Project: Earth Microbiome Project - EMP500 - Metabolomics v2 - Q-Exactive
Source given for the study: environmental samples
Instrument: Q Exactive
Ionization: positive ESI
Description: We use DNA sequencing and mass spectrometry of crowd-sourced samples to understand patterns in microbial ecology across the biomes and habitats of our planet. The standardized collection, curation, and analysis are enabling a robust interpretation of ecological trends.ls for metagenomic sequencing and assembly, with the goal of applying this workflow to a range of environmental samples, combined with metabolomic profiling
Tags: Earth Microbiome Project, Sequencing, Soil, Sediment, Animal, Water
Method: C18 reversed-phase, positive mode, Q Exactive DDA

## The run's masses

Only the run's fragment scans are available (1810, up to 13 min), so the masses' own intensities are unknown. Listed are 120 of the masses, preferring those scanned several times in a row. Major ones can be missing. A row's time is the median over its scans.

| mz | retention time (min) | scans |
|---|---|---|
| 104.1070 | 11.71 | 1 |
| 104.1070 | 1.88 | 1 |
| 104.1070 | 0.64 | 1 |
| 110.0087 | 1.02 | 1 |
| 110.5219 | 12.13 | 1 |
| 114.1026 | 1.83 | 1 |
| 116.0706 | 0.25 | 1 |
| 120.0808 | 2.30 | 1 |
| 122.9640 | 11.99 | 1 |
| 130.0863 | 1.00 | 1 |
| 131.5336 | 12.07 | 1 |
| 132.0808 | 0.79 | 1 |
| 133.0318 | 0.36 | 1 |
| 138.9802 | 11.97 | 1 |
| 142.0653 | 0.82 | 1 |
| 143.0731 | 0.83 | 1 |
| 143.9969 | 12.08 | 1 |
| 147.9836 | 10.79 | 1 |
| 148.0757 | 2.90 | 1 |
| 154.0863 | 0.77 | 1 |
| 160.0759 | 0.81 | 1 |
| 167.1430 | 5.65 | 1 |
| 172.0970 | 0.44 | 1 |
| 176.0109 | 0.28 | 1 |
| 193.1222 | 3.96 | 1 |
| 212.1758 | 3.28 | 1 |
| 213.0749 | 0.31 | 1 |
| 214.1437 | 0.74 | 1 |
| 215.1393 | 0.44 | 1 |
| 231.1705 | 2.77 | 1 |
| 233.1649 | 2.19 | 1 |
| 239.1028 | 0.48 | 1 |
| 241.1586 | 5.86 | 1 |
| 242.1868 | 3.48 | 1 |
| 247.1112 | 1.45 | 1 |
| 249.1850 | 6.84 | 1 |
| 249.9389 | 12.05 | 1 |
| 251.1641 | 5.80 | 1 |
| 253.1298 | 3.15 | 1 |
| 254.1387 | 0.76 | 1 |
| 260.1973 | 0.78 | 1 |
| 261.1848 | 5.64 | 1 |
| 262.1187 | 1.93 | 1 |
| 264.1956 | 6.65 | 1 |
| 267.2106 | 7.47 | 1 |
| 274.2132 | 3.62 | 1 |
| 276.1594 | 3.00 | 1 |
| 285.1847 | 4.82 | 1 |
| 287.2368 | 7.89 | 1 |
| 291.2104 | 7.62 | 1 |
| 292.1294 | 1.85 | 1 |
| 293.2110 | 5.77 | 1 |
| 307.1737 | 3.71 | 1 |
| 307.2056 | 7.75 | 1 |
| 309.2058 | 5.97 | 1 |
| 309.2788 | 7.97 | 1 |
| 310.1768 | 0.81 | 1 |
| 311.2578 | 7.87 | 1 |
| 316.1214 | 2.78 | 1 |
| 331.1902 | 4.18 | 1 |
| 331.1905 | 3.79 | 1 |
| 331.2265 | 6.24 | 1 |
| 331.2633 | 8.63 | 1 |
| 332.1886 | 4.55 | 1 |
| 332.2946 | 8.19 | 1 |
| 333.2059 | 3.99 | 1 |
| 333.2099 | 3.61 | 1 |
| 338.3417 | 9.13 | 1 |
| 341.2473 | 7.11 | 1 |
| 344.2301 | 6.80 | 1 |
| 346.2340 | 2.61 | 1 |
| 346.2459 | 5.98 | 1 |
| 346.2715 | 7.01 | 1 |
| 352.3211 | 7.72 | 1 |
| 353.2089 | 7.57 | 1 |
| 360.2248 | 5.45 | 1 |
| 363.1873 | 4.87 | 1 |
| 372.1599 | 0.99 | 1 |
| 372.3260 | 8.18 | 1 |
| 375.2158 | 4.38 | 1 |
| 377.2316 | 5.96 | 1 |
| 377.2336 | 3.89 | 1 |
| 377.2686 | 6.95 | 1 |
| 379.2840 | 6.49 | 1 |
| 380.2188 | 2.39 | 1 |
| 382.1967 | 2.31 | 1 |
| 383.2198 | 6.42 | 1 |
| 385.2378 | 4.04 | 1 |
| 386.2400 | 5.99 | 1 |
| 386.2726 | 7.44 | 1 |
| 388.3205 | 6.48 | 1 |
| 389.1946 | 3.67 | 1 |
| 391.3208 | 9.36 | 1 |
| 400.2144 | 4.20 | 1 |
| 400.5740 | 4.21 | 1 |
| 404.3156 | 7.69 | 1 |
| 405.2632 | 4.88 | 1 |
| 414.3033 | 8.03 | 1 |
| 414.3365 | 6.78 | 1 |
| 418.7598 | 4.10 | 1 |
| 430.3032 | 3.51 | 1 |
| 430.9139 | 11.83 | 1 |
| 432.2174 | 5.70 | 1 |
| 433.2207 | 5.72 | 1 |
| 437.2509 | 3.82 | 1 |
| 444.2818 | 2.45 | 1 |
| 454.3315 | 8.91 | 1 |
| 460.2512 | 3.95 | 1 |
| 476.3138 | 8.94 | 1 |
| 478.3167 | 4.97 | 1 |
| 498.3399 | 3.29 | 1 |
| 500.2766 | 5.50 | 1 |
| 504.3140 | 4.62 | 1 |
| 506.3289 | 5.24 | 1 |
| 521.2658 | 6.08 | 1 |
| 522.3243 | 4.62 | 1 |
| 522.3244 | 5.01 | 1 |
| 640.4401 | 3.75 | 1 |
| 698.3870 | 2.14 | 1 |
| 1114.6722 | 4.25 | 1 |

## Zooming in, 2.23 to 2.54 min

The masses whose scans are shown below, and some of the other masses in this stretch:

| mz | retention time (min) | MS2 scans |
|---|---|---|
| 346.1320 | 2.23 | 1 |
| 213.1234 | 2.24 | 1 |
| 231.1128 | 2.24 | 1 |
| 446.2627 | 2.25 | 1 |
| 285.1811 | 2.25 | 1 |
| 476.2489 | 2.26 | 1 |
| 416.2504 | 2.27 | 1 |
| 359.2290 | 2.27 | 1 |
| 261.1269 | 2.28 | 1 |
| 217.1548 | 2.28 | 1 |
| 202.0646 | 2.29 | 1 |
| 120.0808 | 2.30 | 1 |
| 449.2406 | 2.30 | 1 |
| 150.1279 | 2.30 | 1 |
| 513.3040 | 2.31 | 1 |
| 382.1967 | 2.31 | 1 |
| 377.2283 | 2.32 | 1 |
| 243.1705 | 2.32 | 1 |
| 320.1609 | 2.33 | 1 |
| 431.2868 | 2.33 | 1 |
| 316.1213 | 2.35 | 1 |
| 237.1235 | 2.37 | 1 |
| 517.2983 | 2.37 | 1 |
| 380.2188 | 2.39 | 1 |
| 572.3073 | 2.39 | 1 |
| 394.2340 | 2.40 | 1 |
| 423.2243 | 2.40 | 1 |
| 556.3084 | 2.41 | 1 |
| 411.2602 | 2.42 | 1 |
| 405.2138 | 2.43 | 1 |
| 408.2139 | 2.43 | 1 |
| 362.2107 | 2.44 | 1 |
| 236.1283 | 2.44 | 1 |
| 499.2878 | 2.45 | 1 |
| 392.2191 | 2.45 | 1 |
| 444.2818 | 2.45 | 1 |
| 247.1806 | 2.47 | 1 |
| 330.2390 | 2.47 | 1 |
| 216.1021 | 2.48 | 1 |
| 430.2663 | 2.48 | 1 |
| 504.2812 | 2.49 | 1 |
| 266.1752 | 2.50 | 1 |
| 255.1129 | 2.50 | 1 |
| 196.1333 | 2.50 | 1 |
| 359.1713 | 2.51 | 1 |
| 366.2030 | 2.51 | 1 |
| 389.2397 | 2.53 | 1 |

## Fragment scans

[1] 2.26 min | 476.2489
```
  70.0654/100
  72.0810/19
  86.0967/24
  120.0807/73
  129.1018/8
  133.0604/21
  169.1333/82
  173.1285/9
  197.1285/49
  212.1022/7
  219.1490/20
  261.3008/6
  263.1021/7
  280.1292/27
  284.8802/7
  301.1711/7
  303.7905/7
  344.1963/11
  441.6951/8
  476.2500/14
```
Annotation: C23H34N5O6+; most likely C23H33N5O6 as [M+H]+. No structure assigned.
Assigned peaks:
- 70.0654 C4H8N+
- 72.0810 C4H10N+
- 86.0967 C5H12N+
- 120.0807 C8H10N+
- 129.1018 C6H13N2O+
- 133.0604 C4H9N2O3+
- 169.1333 C9H17N2O+
- 173.1285 C8H17N2O2+
- 197.1285 C10H17N2O2+
- 212.1022 C9H14N3O3+
- 219.1490 C13H19N2O+
- 263.1021 C13H15N2O4+
- 280.1292 C13H18N3O4+
- 344.1963 C19H26N3O3+
- 476.2500 C23H34N5O6+ precursor
Possible structures for C23H33N5O6 [M+H]+ (probability):
- Pro-Val-Asn-Phe, CC(C)C(NC(=O)C1CCCN1)C(=O)NC(CC(N)=O)C(=O)NC(Cc1ccccc1)C(=O)O, p=19%
- CC(C)C(NC(=O)C1CCCN1)C(=O)NC(Cc1ccccc1)C(=O)NC(CC(N)=O)C(=O)O (in silico), p=4%
- other, p=77%

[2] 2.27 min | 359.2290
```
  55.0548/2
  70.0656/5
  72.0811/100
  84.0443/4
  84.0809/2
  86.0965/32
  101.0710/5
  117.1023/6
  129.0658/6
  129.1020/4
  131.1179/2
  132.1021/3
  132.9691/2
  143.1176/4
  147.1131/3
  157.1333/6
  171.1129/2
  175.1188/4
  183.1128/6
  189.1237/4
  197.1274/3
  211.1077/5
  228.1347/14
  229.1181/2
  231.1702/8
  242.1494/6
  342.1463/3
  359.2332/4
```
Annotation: C16H31N4O5+; most likely C16H30N4O5 as [M+H]+. No structure assigned.
Assigned peaks:
- 70.0656 C4H8N+
- 72.0811 C4H10N+
- 86.0965 C5H12N+
- 101.0710 C4H9N2O+
- 117.1023 C5H13N2O+
- 129.0658 C5H9N2O2+
- 129.1020 C6H13N2O+
- 157.1333 C8H17N2O+
- 175.1188 C6H15N4O2+
- 183.1128 C9H15N2O2+
- 189.1237 C8H17N2O3+
- 211.1077 C10H15N2O3+
- 228.1347 C10H18N3O3+
- 231.1702 C11H23N2O3+
- 242.1494 C11H20N3O3+

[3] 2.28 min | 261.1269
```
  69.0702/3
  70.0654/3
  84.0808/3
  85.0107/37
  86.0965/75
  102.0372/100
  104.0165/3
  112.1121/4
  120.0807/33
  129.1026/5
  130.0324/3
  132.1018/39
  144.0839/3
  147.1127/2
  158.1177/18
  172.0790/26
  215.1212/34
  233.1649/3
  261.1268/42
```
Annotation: C11H21N2O3S+; most likely C11H20N2O3S as [M+H]+. No structure assigned. Class: Carboxylic acids and derivatives.
Assigned peaks:
- 85.0107 C4H5S+
- 86.0965 C5H12N+
- 102.0372 C4H8NS+
- 112.1121 C7H14N+
- 120.0807 C8H10N+
- 129.1026 C6H13N2O+
- 132.1018 C6H14NO2+
- 158.1177 C8H16NO2+
- 172.0790 C8H14NOS+ (C3H7NO2 lost)
- 215.1212 C10H19N2OS+ (CH2O2 lost)
- 261.1268 C11H21N2O3S+ precursor

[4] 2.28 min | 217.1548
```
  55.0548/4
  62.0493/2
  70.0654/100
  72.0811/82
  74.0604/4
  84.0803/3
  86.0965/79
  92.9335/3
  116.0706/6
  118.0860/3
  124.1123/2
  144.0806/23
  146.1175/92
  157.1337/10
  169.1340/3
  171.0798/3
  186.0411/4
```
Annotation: C10H21N2O3+; most likely C10H20N2O3 as [M+H]+. No structure assigned. Class: Carboxylic acids and derivatives.
Assigned peaks:
- 70.0654 C4H8N+
- 72.0811 C4H10N+
- 86.0965 C5H12N+
- 116.0706 C5H10NO2+
- 146.1175 C7H16NO2+ (C3H5NO lost)
- 157.1337 C8H17N2O+ (C2H4O2 lost)

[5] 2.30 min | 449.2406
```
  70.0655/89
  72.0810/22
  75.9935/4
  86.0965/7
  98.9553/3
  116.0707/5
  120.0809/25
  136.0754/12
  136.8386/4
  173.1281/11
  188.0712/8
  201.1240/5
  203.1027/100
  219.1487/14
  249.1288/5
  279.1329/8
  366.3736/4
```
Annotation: C22H33N4O6+; most likely C22H32N4O6 as [M+H]+. No structure assigned. Class: Polypeptides.
Assigned peaks:
- 70.0655 C4H8N+
- 72.0810 C4H10N+
- 86.0965 C5H12N+
- 116.0707 C5H10NO2+
- 120.0809 C8H10N+
- 136.0754 C8H10NO+
- 173.1281 C8H17N2O2+
- 188.0712 C11H10NO2+
- 201.1240 C9H17N2O3+
- 203.1027 C8H15N2O4+
- 219.1487 C13H19N2O+
- 279.1329 C14H19N2O4+
Possible structures for C22H32N4O6 [M+H]+ (probability):
- CC(C)C(N)C(=O)NC(Cc1ccccc1)C(=O)N1CCCC1C(=O)NC(CO)C(=O)O (in silico), p=21%
- other, p=79%

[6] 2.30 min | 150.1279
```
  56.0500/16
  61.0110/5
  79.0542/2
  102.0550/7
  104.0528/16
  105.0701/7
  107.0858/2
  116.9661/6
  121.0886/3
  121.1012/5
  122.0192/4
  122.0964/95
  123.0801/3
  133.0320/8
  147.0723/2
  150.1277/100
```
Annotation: Composition C10H16N+; not identified further.
Assigned peaks:
- 56.0500 C3H6N+ (C7H10 lost)
- 105.0701 C8H9+ (C2H7N lost)
- 121.1012 C9H13+ (CH3N lost)
- 122.0964 C8H12N+ (C2H4 lost)
- 150.1277 C10H16N+ precursor

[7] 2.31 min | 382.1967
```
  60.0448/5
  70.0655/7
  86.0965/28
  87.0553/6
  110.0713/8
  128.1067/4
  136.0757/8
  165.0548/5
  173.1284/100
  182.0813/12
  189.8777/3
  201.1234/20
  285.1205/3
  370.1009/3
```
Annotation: C18H28N3O6+; most likely C18H27N3O6 as [M+H]+. No structure assigned. Class: Polypeptides.
Assigned peaks:
- 60.0448 C2H6NO+
- 70.0655 C4H8N+
- 86.0965 C5H12N+
- 87.0553 C3H7N2O+
- 110.0713 C5H8N3+
- 128.1067 C7H14NO+
- 136.0757 C8H10NO+
- 165.0548 C9H9O3+
- 173.1284 C8H17N2O2+
- 182.0813 C9H12NO3+
- 201.1234 C9H17N2O3+
Possible structures for C18H27N3O6 [M+H]+ (probability):
- Ser-Ile-Tyr, CCC(C)C(NC(=O)C(N)CO)C(=O)NC(Cc1ccc(O)cc1)C(=O)O, p=7%
- Ser-Leu-Tyr, CC(C)CC(NC(=O)C(N)CO)C(=O)NC(Cc1ccc(O)cc1)C(=O)O, p=6%
- other, p=87%

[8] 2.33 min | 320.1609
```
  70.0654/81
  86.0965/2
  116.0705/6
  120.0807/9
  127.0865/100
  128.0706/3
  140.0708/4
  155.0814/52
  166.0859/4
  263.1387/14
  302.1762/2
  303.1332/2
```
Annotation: [M+H]+ of C16H21N3O4; a weak lead is Gly-Phe-Pro, NCC(=O)NC(Cc1ccccc1)C(=O)N1CCCC1C(=O)O or something close to it.
Assigned peaks:
- 70.0654 C4H8N+
- 116.0705 C5H10NO2+
- 120.0807 C8H10N+
- 127.0865 C6H11N2O+
- 140.0708 C7H10NO2+
- 155.0814 C7H11N2O2+
- 263.1387 C14H19N2O3+ (C2H3NO lost)
Possible structures for C16H21N3O4 [M+H]+ (probability):
- Gly-Phe-Pro, NCC(=O)NC(Cc1ccccc1)C(=O)N1CCCC1C(=O)O, p=34%
- Gly-Pro-Phe, NCC(=O)N1CCCC1C(=O)NC(Cc1ccccc1)C(=O)O, p=15%
- other, p=51%

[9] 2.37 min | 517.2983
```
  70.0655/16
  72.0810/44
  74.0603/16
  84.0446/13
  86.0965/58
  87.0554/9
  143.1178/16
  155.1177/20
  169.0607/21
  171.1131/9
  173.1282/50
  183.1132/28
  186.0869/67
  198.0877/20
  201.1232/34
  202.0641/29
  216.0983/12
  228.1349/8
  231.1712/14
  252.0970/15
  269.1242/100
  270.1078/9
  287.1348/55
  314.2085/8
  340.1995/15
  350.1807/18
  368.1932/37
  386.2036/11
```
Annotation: [M+H]+ of C22H40N6O8; a weak lead is CC(C)CC(NC(=O)C(NC(=O)C(NC(=O)C(CC(N)=O)NC(=O)C(C)N)C(C)O)C(C)C)C(=O)O or something close to it. Class: Carboxylic acids and derivatives.
Assigned peaks:
- 70.0655 C4H8N+
- 72.0810 C4H10N+
- 74.0603 C3H8NO+
- 84.0446 C4H6NO+
- 86.0965 C5H12N+
- 87.0554 C3H7N2O+
- 143.1178 C7H15N2O+
- 155.1177 C8H15N2O+
- 169.0607 C7H9N2O3+
- 171.1131 C8H15N2O2+
- 173.1282 C8H17N2O2+
- 183.1132 C9H15N2O2+
- 186.0869 C7H12N3O3+
- 198.0877 C8H12N3O3+
- 201.1232 C9H17N2O3+
- 202.0641 C15H8N+
- 216.0983 C8H14N3O4+
- 228.1349 C10H18N3O3+
- 231.1712 C11H23N2O3+
- 252.0970 C11H14N3O4+
- 269.1242 C11H17N4O4+
- 270.1078 C11H16N3O5+
- 287.1348 C11H19N4O5+
- 340.1995 C17H28N2O5+•
- 350.1807 C15H28NO8+
- 368.1932 C16H26N5O5+
- 386.2036 C16H28N5O6+
Possible structures for C22H40N6O8 [M+H]+ (probability):
- CC(C)CC(NC(=O)C(NC(=O)C(NC(=O)C(CC(N)=O)NC(=O)C(C)N)C(C)O)C(C)C)C(=O)O, p=11%
- other, p=89%

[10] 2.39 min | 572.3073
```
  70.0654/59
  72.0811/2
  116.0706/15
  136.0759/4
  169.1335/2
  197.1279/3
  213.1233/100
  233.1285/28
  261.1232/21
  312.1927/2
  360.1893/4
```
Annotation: Small ions: 116.0706 C5H10NO2+, 70.0654 C4H8N+.

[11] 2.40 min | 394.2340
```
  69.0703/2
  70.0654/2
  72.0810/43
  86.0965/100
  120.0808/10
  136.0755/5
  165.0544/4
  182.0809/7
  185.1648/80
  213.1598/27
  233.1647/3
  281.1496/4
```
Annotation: [M+H]+ of C20H31N3O5; a weak lead is Leu-Val-Tyr, CC(C)CC(N)C(=O)NC(C(=O)NC(Cc1ccc(O)cc1)C(=O)O)C(C)C or something close to it. Class: Polypeptides.
Assigned peaks:
- 72.0810 C4H10N+
- 86.0965 C5H12N+
- 120.0808 C8H10N+
- 136.0755 C8H10NO+
- 182.0809 C9H12NO3+
- 185.1648 C10H21N2O+
- 213.1598 C11H21N2O2+
- 281.1496 C14H21N2O4+
Possible structures for C20H31N3O5 [M+H]+ (probability):
- Leu-Val-Tyr, CC(C)CC(N)C(=O)NC(C(=O)NC(Cc1ccc(O)cc1)C(=O)O)C(C)C, p=41%
- Ile-Val-Tyr, CCC(C)C(N)C(=O)NC(C(=O)NC(Cc1ccc(O)cc1)C(=O)O)C(C)C, p=12%
- other, p=47%

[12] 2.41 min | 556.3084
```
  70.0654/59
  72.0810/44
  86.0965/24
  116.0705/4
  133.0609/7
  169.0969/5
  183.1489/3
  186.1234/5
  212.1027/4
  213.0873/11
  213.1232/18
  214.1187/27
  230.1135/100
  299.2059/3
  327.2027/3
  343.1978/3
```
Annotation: C24H42N7O8+; most likely C24H41N7O8 as [M+H]+. No structure assigned. Class: Polypeptides.
Assigned peaks:
- 70.0654 C4H8N+
- 72.0810 C4H10N+
- 86.0965 C5H12N+
- 116.0705 C5H10NO2+
- 133.0609 C4H9N2O3+
- 169.0969 C8H13N2O2+
- 186.1234 C8H16N3O2+
- 213.1232 C10H17N2O3+
- 214.1187 C9H16N3O3+
- 230.1135 C9H16N3O4+

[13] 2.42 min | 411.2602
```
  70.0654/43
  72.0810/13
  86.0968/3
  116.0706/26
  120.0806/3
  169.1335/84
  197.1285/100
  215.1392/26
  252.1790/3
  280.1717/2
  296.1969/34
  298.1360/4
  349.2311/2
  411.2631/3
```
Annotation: Elutes with scan 11, and together they fit one molecule, C20H31N3O5, as [M+H]+ there and [M+NH4]+ here. So this ion is probably C20H35N4O5+.
Assigned peaks:
- 70.0654 C4H8N+
- 72.0810 C4H10N+
- 116.0706 C5H10NO2+
- 169.1335 C9H17N2O+
- 197.1285 C10H17N2O2+
- 215.1392 C10H19N2O3+
- 296.1969 C15H26N3O3+
- 411.2631 C20H35N4O5+ precursor
Possible structures for C20H34N4O5 [M+H]+ (probability):
- CC(C)C(N)C(=O)N1CCCC1C(=O)NC(C(=O)N1CCCC1C(=O)O)C(C)C (in silico), p=21%
- Pro-Val-Val-Pro, CC(C)C(NC(=O)C1CCCN1)C(=O)NC(C(=O)N1CCCC1C(=O)O)C(C)C, p=4%
- other, p=75%

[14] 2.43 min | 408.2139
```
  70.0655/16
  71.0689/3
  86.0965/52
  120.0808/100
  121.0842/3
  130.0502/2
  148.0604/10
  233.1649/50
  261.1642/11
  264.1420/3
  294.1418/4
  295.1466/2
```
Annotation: C20H30N3O6+; most likely C20H29N3O6 as [M+H]+. No structure assigned. Class: Polypeptides.
Assigned peaks:
- 70.0655 C4H8N+
- 86.0965 C5H12N+
- 120.0808 C8H10N+
- 148.0604 C5H10NO4+
- 233.1649 C14H21N2O+
Possible structures for C20H29N3O6 [M+H]+ (probability):
- Leu-Phe-Glu, CC(C)CC(N)C(=O)NC(Cc1ccccc1)C(=O)NC(CCC(=O)O)C(=O)O, p=28%
- Ile-Phe-Glu, CCC(C)C(N)C(=O)NC(Cc1ccccc1)C(=O)NC(CCC(=O)O)C(=O)O, p=17%
- other, p=55%

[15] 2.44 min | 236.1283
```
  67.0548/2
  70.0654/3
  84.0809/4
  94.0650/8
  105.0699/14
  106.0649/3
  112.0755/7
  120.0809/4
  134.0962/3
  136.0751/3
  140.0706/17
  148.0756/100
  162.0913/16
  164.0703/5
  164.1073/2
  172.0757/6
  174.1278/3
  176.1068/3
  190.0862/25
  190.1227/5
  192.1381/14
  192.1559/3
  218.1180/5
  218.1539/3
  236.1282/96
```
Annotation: Composition C13H18NO3+; not identified further.
Assigned peaks:
- 94.0650 C6H8N+
- 105.0699 C8H9+
- 112.0755 C6H10NO+
- 120.0809 C8H10N+
- 140.0706 C7H10NO2+ (C6H8O lost)
- 148.0756 C9H10NO+ (C4H8O2 lost)
- 162.0913 C10H12NO+ (C3H6O2 lost)
- 164.0703 C9H10NO2+ (C4H8O lost)
- 172.0757 C11H10NO+
- 190.0862 C11H12NO2+ (C2H6O lost)
- 190.1227 C12H16NO+ (CH2O2 lost)
- 192.1381 C12H18NO+ (CO2 lost)
- 218.1180 C13H16NO2+ (H2O lost)
- 236.1282 C13H18NO3+ precursor

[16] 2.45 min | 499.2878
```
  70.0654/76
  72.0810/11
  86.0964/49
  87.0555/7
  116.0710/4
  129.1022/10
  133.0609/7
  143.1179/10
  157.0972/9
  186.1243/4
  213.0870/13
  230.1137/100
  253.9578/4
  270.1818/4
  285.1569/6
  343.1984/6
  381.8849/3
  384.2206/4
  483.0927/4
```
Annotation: C22H39N6O7+; most likely C22H38N6O7 as [M+H]+. No structure assigned.
Assigned peaks:
- 70.0654 C4H8N+
- 72.0810 C4H10N+
- 86.0964 C5H12N+
- 87.0555 C3H7N2O+
- 116.0710 C5H10NO2+
- 129.1022 C6H13N2O+
- 133.0609 C4H9N2O3+
- 143.1179 C7H15N2O+
- 157.0972 C7H13N2O2+
- 213.0870 C9H13N2O4+
- 230.1137 C9H16N3O4+
- 343.1984 C15H27N4O5+

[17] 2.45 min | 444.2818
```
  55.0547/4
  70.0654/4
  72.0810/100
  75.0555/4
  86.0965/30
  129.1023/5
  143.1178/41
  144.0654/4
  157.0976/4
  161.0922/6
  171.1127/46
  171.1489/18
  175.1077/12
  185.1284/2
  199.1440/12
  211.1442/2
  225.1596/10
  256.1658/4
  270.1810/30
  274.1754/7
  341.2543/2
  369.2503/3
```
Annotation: C20H38N5O6+; most likely C20H37N5O6 as [M+H]+. No structure assigned. Class: Polypeptides.
Assigned peaks:
- 72.0810 C4H10N+
- 86.0965 C5H12N+
- 129.1023 C6H13N2O+
- 143.1178 C7H15N2O+
- 144.0654 C6H10NO3+
- 157.0976 C7H13N2O2+
- 161.0922 C6H13N2O3+
- 171.1127 C8H15N2O2+
- 171.1489 C9H19N2O+
- 175.1077 C7H15N2O3+
- 199.1440 C10H19N2O2+
- 225.1596 C12H21N2O2+
- 270.1810 C13H24N3O3+
- 274.1754 C12H24N3O4+

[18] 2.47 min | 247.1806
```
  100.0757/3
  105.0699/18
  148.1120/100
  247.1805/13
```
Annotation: Best ion formula, uncertain: C15H23N2O+.
Assigned peaks:
- 105.0699 C8H9+
- 148.1120 C10H14N+ (C5H9NO lost)
- 247.1805 C15H23N2O+ precursor
Possible structures for C15H22N2O [M+H]+ (probability):
- 2-(2-phenylethylamino)-1-pyrrolidin-1-ylpropan-1-one, CC(NCCc1ccccc1)C(=O)N1CCCC1, p=36%
- other, p=64%

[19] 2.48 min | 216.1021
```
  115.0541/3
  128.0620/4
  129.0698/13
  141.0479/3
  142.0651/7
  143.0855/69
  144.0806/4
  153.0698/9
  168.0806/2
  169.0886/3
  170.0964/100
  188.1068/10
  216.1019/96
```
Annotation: C13H14NO2+; most likely C13H13NO2 as [M+H]+. No structure assigned.
Assigned peaks:
- 129.0698 C10H9+ (C3H5NO2 lost)
- 142.0651 C10H8N+ (C3H6O2 lost)
- 143.0855 C11H11+ (C2H3NO2 lost)
- 144.0806 C10H10N+ (C3H4O2 lost)
- 153.0698 C12H9+ (CH5NO2 lost)
- 170.0964 C12H12N+ (CH2O2 lost)
- 188.1068 C12H14NO+ (CO lost)
- 216.1019 C13H14NO2+ precursor

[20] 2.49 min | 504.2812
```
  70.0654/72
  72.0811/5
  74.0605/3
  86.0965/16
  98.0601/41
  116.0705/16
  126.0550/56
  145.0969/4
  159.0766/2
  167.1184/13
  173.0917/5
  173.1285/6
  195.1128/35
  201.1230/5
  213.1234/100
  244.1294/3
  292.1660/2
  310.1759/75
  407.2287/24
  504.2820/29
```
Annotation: [M+H]+ of C25H37N5O6; a weak lead is O=C(O)C1CCCN1C(=O)C1CCCN1C(=O)C1CCCN1C(=O)C1CCCN1C(=O)C1CCCN1 or something close to it.
Assigned peaks:
- 70.0654 C4H8N+
- 72.0811 C4H10N+
- 86.0965 C5H12N+
- 98.0601 C5H8NO+
- 116.0705 C5H10NO2+
- 126.0550 C6H8NO2+
- 145.0969 C6H13N2O2+
- 167.1184 C9H15N2O+
- 173.0917 C7H13N2O3+
- 173.1285 C8H17N2O2+
- 195.1128 C10H15N2O2+
- 201.1230 C9H17N2O3+
- 213.1234 C10H17N2O3+
- 310.1759 C15H24N3O4+
- 407.2287 C20H31N4O5+ (C5H7NO lost)
- 504.2820 C25H38N5O6+ precursor
Possible structures for C25H37N5O6 [M+H]+ (probability):
- O=C(O)C1CCCN1C(=O)C1CCCN1C(=O)C1CCCN1C(=O)C1CCCN1C(=O)C1CCCN1, p=46%
- other, p=54%

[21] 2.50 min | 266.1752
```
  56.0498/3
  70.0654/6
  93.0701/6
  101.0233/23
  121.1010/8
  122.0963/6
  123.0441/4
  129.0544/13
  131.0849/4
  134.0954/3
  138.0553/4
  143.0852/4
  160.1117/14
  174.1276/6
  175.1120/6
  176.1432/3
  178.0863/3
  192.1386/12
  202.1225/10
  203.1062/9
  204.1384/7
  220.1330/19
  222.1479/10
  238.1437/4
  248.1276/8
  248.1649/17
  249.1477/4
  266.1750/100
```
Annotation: Composition C15H24NO3+; not identified further.
Assigned peaks:
- 56.0498 C3H6N+
- 70.0654 C4H8N+
- 93.0701 C7H9+
- 101.0233 C4H5O3+
- 121.1010 C9H13+
- 122.0963 C8H12N+
- 123.0441 C7H7O2+
- 129.0544 C6H9O3+
- 131.0849 C10H11+
- 138.0553 C7H8NO2+
- 143.0852 C11H11+
- 160.1117 C11H14N+
- 174.1276 C12H16N+ (C3H8O3 lost)
- 175.1120 C12H15O+ (C3H9NO2 lost)
- 176.1432 C12H18N+ (C3H6O3 lost)
- 178.0863 C10H12NO2+ (C5H12O lost)
- 192.1386 C12H18NO+ (C3H6O2 lost)
- 202.1225 C13H16NO+
- 203.1062 C13H15O2+
- 204.1384 C13H18NO+ (C2H6O2 lost)
- 220.1330 C13H18NO2+ (C2H6O lost)
- 222.1479 C13H20NO2+ (C2H4O lost)
- 238.1437 C13H20NO3+ (C2H4 lost)
- 248.1649 C15H22NO2+ (H2O lost)
- 249.1477 C15H21O3+ (NH3 lost)
- 266.1750 C15H24NO3+ precursor

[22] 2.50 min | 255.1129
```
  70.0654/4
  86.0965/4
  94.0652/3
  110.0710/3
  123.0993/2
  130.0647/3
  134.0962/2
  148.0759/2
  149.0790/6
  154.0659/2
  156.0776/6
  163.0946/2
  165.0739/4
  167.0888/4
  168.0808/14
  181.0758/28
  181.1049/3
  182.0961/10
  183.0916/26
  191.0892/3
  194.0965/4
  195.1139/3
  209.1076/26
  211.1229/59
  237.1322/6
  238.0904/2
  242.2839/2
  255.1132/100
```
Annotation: C15H15N2O2+; most likely C15H14N2O2 as [M+H]+. No structure assigned.
Assigned peaks:
- 70.0654 C4H8N+
- 94.0652 C6H8N+
- 130.0647 C9H8N+
- 148.0759 C9H10NO+
- 168.0808 C12H10N+ (C3H5NO2 lost)
- 181.0758 C12H9N2+ (C3H6O2 lost)
- 182.0961 C13H12N+ (C2H3NO2 lost)
- 183.0916 C12H11N2+ (C3H4O2 lost)
- 194.0965 C14H12N+ (CH3NO2 lost)
- 209.1076 C14H13N2+ (CH2O2 lost)
- 211.1229 C14H15N2+ (CO2 lost)
- 255.1132 C15H15N2O2+ precursor

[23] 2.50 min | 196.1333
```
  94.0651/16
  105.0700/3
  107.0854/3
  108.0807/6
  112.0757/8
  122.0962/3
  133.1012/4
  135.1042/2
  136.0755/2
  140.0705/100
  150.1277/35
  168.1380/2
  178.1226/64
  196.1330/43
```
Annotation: Composition C11H18NO2+; not identified further.
Assigned peaks:
- 94.0651 C6H8N+
- 108.0807 C7H10N+ (C4H8O2 lost)
- 112.0757 C6H10NO+ (C5H8O lost)
- 140.0705 C7H10NO2+ (C4H8 lost)
- 150.1277 C10H16N+ (CH2O2 lost)
- 178.1226 C11H16NO+ (H2O lost)
- 196.1330 C11H18NO2+ precursor

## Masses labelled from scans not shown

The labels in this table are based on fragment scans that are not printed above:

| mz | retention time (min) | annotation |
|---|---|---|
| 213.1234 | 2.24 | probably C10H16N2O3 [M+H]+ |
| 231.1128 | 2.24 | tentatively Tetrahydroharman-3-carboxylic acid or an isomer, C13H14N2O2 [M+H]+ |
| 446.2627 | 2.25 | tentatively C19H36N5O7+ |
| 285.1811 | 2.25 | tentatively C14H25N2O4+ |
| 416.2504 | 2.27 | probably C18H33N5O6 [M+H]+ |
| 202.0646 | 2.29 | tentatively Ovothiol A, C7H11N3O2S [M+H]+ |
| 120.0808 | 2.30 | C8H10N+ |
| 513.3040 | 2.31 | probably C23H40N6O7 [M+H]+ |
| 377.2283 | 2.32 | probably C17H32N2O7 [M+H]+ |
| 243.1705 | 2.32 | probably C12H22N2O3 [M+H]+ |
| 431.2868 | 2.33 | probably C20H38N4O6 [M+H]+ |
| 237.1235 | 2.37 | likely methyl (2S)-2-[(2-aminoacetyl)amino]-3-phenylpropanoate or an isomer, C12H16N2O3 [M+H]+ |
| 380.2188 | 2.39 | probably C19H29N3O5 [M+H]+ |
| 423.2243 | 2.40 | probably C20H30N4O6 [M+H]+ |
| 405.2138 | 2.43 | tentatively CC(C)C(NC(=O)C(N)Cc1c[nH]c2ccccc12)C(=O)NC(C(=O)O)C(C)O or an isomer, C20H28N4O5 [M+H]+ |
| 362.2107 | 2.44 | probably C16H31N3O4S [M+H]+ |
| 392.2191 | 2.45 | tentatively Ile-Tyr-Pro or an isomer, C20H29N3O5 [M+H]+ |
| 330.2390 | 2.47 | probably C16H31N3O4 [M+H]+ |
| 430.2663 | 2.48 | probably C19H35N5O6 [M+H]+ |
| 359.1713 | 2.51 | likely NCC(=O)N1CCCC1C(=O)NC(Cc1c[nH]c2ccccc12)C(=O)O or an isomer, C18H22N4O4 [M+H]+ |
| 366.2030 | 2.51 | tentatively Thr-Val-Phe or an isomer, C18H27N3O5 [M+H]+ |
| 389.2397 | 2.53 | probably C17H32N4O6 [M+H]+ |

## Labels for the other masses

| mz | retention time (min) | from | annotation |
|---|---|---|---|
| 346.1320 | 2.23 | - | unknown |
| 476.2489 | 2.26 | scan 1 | probably C23H33N5O6 [M+H]+ |
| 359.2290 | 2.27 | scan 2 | probably C16H30N4O5 [M+H]+ |
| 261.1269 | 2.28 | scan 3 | probably C11H20N2O3S [M+H]+ |
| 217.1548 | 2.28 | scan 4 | probably C10H20N2O3 [M+H]+ |
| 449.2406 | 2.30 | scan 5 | probably C22H32N4O6 [M+H]+ |
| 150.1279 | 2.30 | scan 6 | C10H16N+ |
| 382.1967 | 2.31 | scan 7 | probably C18H27N3O6 [M+H]+ |
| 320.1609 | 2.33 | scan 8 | tentatively Gly-Phe-Pro or an isomer, C16H21N3O4 [M+H]+ |
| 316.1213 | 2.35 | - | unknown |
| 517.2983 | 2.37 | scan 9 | tentatively CC(C)CC(NC(=O)C(NC(=O)C(NC(=O)C(CC(N)=O)NC(=O)C(C)N)C(C)O)C(C)C)C(=O)O or an isomer, C22H40N6O8 [M+H]+ |
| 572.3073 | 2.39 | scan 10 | unknown |
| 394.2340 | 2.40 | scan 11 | tentatively Leu-Val-Tyr or an isomer, C20H31N3O5 [M+H]+ |
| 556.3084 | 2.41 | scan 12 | probably C24H41N7O8 [M+H]+ |
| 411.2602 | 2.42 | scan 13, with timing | probably [M+NH4]+ of the molecule that gives 394.2340 (tentatively Leu-Val-Tyr or an isomer) |
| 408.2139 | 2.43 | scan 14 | probably C20H29N3O6 [M+H]+ |
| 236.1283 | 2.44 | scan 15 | C13H18NO3+ |
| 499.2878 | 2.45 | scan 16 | probably C22H38N6O7 [M+H]+ |
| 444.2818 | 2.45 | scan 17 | probably C20H37N5O6 [M+H]+ |
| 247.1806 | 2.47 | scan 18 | tentatively C15H23N2O+ |
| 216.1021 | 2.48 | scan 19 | probably C13H13NO2 [M+H]+ |
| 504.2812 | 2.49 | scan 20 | tentatively O=C(O)C1CCCN1C(=O)C1CCCN1C(=O)C1CCCN1C(=O)C1CCCN1C(=O)C1CCCN1 or an isomer, C25H37N5O6 [M+H]+ |
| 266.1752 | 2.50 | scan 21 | C15H24NO3+ |
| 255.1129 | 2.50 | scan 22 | probably C15H14N2O2 [M+H]+ |
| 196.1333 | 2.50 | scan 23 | C11H18NO2+ |

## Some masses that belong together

- At 2.40 min, 2 masses probably come from one molecule, tentatively Leu-Val-Tyr or an isomer (C20H31N3O5): 394.2340 [M+H]+ and 411.2602 [M+NH4]+.